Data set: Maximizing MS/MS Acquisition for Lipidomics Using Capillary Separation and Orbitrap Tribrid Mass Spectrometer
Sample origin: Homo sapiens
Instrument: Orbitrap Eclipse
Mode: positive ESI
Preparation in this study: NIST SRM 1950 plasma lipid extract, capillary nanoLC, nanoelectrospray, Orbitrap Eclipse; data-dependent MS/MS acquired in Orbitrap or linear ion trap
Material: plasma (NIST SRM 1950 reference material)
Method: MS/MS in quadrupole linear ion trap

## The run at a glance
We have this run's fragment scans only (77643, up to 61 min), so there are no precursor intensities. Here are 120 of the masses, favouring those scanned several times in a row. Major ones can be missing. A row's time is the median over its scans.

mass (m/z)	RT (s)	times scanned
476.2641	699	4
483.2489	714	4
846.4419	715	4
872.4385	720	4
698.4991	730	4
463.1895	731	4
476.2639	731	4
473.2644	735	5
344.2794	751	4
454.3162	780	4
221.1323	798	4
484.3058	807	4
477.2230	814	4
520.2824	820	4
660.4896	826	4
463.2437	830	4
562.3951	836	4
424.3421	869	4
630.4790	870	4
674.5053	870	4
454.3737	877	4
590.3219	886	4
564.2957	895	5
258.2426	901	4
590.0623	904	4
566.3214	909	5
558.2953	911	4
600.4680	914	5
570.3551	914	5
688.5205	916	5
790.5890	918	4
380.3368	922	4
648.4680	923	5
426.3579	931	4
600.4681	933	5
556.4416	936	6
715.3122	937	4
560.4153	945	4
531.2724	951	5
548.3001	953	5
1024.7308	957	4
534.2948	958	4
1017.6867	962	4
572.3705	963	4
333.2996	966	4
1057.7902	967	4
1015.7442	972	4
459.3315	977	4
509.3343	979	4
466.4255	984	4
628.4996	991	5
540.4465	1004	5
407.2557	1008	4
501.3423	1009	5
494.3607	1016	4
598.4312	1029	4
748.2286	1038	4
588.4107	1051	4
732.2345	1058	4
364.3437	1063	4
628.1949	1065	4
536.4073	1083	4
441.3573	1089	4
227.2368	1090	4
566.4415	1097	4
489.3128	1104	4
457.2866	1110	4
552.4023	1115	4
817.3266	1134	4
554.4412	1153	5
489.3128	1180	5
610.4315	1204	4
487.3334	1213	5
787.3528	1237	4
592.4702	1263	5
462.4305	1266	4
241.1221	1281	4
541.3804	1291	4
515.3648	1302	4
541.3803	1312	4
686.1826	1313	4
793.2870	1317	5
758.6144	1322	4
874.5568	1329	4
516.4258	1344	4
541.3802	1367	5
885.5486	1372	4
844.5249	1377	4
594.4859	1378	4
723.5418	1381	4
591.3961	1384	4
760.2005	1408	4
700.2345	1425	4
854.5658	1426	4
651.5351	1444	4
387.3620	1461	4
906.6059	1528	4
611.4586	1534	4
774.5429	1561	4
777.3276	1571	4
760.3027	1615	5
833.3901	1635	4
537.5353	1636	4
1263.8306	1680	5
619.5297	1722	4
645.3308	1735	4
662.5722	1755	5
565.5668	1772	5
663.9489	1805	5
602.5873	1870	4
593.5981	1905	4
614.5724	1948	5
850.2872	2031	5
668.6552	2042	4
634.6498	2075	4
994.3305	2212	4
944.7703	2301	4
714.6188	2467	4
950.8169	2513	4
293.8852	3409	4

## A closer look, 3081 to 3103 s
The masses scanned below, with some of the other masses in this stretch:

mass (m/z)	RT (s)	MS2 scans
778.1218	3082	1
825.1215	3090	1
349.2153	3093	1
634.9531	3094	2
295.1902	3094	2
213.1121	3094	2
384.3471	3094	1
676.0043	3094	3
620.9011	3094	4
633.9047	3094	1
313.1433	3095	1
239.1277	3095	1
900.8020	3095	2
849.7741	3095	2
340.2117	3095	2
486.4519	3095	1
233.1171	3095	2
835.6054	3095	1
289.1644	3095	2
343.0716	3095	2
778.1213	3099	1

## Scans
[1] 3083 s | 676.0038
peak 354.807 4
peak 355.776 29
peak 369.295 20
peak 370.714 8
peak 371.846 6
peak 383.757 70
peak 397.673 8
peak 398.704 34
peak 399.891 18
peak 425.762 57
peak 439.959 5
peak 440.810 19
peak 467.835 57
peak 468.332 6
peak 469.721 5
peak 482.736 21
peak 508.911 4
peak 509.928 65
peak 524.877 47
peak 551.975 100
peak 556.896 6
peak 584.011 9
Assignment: Reads as inorganic or metal-containing ion. (p = 0.65)

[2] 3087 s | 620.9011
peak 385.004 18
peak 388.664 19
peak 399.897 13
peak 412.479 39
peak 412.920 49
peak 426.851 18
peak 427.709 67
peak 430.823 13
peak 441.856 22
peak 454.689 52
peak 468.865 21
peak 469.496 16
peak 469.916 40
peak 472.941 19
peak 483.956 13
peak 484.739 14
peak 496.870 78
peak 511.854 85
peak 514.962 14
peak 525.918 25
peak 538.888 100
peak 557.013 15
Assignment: Reads as inorganic or metal-containing ion. (p = 0.65)

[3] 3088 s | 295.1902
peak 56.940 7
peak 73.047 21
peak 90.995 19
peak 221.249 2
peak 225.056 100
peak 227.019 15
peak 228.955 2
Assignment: Reads as siloxane background ion. A better scan would help confirm this. (p = 0.93)

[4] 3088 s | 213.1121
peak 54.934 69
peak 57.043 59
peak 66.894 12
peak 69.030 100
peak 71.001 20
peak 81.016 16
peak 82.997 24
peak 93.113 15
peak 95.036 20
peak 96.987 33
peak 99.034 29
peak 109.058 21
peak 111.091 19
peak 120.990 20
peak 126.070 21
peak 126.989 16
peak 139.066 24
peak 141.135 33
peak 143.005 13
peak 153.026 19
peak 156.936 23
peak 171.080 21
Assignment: No confident formula. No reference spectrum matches.

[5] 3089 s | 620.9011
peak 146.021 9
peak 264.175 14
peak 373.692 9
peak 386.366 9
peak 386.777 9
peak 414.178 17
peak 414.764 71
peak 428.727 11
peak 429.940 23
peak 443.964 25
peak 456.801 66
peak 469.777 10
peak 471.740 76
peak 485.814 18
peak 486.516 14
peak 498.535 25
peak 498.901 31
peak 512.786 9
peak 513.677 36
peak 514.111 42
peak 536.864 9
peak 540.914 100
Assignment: Reads as inorganic or metal-containing ion. (p = 0.65)

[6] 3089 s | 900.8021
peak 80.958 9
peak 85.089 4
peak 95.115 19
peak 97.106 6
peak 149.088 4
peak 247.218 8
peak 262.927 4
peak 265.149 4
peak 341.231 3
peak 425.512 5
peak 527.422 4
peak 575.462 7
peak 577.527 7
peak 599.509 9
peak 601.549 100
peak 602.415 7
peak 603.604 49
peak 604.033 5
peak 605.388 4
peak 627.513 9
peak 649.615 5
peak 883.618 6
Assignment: Best ion formula, uncertain: C57H106NO6+. Some main peaks are unassigned, so the spectrum may be mixed.

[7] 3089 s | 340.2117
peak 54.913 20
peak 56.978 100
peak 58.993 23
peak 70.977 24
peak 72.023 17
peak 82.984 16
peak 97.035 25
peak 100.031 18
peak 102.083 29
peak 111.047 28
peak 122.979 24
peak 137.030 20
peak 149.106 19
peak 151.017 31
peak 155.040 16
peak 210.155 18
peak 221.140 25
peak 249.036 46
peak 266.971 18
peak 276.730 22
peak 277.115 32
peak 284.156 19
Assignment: Best ion formula, uncertain: C18H30NO5+.

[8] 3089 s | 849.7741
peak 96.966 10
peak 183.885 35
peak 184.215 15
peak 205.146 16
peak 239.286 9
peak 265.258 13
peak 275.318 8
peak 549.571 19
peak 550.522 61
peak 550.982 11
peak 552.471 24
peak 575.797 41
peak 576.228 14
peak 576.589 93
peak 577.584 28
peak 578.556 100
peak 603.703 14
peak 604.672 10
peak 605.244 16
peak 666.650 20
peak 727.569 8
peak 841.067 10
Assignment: Best ion formula, uncertain: C53H102NO6+. What was isolated is the M+1 isotope of that ion.

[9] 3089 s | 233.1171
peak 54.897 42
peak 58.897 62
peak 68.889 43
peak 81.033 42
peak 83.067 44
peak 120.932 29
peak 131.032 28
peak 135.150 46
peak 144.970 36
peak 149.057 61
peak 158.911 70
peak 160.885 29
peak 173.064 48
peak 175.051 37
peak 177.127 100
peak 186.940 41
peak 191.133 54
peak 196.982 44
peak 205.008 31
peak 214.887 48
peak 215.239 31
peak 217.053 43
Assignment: Best ion formula, uncertain: C14H17O3+.

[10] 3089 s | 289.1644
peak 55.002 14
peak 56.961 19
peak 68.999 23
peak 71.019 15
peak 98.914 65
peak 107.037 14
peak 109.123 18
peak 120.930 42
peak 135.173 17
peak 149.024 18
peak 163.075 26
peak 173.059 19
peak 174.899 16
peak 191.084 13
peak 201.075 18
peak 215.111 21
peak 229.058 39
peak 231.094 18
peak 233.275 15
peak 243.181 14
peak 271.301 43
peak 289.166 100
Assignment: No confident formula. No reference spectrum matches.

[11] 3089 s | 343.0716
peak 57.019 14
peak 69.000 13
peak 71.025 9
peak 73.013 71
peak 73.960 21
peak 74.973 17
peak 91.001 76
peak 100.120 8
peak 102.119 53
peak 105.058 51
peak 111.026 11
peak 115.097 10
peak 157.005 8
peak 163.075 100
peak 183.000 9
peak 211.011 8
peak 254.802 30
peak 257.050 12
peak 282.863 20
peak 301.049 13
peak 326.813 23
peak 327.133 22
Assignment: No confident formula. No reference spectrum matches.

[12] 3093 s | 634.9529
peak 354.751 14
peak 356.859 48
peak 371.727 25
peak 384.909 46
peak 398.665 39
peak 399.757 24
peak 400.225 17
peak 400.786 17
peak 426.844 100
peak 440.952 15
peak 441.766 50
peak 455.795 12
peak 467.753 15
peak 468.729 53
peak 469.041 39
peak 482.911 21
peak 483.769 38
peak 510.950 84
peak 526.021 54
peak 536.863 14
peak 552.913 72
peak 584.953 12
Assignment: Reads as inorganic or metal-containing ion. (p = 0.65)

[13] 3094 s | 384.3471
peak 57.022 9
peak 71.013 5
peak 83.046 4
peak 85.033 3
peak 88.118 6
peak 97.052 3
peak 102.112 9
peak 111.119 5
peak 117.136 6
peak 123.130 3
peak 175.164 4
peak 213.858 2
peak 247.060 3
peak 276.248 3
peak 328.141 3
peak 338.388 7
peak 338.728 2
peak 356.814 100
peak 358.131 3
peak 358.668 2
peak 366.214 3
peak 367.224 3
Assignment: Best ion formula, uncertain: C23H46NO3+. Some main peaks are unassigned, so the spectrum may be mixed.

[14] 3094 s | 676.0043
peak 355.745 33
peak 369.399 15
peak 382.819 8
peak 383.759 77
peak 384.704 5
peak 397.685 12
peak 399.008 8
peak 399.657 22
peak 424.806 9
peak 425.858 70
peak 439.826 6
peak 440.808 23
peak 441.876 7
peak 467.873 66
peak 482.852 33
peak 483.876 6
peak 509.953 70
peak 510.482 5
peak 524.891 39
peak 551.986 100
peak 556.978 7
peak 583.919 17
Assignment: Reads as inorganic or metal-containing ion. (p = 0.65)

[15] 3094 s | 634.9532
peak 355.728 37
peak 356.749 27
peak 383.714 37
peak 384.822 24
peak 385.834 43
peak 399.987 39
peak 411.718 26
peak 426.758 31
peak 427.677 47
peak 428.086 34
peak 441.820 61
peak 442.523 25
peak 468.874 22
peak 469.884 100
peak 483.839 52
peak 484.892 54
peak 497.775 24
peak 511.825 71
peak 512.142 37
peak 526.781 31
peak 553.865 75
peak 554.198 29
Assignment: Reads as inorganic or metal-containing ion. (p = 0.65)

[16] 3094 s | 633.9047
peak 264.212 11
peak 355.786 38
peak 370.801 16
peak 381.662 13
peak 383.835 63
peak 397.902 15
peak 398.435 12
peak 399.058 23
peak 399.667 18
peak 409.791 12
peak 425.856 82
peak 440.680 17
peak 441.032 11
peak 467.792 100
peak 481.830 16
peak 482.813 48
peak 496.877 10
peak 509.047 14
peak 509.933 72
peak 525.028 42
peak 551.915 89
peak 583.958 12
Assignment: Reads as inorganic or metal-containing ion. (p = 0.65)

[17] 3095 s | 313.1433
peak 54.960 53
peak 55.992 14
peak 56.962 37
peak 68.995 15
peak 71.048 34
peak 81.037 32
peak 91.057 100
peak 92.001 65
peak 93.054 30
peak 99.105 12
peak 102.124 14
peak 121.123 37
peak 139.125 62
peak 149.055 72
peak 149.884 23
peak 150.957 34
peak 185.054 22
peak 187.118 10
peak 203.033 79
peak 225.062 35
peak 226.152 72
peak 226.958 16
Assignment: Best ion formula, uncertain: C19H21O4+. Some main peaks are unassigned, so the spectrum may be mixed.

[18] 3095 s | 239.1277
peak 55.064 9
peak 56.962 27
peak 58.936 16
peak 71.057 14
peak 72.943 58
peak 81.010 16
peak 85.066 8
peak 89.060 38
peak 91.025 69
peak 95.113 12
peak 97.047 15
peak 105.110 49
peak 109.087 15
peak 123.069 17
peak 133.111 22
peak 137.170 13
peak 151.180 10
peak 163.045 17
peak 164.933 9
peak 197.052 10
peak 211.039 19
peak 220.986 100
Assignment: Best ion formula, uncertain: C13H19O4+. Some main peaks are unassigned, so the spectrum may be mixed.

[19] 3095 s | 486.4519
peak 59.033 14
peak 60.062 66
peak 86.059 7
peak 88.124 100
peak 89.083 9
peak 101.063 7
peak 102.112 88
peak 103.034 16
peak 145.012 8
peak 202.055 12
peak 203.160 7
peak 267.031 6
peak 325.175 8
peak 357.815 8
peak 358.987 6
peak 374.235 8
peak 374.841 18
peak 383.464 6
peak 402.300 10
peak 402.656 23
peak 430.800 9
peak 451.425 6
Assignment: Best ion formula, uncertain: C29H60NO4+. Some main peaks are unassigned, so the spectrum may be mixed.

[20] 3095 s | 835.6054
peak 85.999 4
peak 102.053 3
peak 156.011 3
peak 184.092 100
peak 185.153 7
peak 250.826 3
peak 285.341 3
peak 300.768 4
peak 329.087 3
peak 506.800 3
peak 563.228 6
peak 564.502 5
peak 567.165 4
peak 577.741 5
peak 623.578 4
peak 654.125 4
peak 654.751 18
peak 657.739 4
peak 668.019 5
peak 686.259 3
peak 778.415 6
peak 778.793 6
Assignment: Best ion formula, uncertain: C48H85NO8P+. What was isolated is the M+1 isotope of that ion.

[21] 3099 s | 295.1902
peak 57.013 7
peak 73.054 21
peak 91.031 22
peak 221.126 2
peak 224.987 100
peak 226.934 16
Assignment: Reads as siloxane background ion. A better scan would help confirm this. (p = 0.93)

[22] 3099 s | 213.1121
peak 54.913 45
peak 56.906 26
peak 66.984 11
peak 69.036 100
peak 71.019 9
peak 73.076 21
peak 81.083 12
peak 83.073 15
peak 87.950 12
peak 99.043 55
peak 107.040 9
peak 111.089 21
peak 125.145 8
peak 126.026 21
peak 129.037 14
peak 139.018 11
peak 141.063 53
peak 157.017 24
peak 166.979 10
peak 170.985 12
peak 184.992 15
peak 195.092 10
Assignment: Best ion formula, uncertain: C11H17O4+. Some main peaks are unassigned, so the spectrum may be mixed.

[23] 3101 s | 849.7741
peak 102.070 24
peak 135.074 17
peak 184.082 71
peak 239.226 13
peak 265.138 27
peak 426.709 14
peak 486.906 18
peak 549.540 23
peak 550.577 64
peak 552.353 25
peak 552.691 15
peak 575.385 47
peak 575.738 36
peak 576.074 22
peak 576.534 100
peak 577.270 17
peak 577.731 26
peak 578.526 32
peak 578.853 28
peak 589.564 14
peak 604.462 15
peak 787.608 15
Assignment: Best ion formula, uncertain: C53H102NO6+. What was isolated is the M+1 isotope of that ion.

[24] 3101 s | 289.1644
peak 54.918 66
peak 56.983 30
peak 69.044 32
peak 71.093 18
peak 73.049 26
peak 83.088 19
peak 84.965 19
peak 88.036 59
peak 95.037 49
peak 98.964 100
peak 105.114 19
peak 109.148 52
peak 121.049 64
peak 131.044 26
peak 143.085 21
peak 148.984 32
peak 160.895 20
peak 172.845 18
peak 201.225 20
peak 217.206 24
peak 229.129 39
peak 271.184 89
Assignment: No confident formula. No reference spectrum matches.

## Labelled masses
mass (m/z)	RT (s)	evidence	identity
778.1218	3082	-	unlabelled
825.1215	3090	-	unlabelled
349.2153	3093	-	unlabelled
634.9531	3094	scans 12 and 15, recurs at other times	probably an inorganic or metal-containing ion (perhaps background, or a peak's tail)
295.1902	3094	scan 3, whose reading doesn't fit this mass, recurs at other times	unlabelled (perhaps background, or a peak's tail)
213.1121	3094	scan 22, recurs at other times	tentatively C11H17O4+ (the spectrum may be mixed) (perhaps background, or a peak's tail)
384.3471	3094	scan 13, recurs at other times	tentatively C23H46NO3+ (the spectrum may be mixed) (perhaps background, or a peak's tail)
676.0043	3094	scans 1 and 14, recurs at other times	probably an inorganic or metal-containing ion (perhaps background, or a peak's tail)
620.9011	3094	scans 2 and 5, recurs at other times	probably an inorganic or metal-containing ion (perhaps background, or a peak's tail)
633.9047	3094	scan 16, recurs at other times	probably an inorganic or metal-containing ion (perhaps background, or a peak's tail)
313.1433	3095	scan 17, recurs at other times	tentatively C19H21O4+ (the spectrum may be mixed) (perhaps background, or a peak's tail)
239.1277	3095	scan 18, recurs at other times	tentatively C13H19O4+ (the spectrum may be mixed) (perhaps background, or a peak's tail)
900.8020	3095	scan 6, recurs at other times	tentatively C57H106NO6+ (the spectrum may be mixed) (perhaps background, or a peak's tail)
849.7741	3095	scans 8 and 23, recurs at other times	perhaps an isotope peak of C53H102NO6+ (perhaps background, or a peak's tail)
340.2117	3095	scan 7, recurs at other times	tentatively C18H30NO5+ (perhaps background, or a peak's tail)
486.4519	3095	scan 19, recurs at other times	tentatively C29H60NO4+ (the spectrum may be mixed) (perhaps background, or a peak's tail)
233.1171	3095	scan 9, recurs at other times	tentatively C14H17O3+ (perhaps background, or a peak's tail)
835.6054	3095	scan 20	perhaps an isotope peak of C48H85NO8P+
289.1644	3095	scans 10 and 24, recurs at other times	unlabelled (perhaps background, or a peak's tail)
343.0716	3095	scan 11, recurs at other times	unlabelled (perhaps background, or a peak's tail)
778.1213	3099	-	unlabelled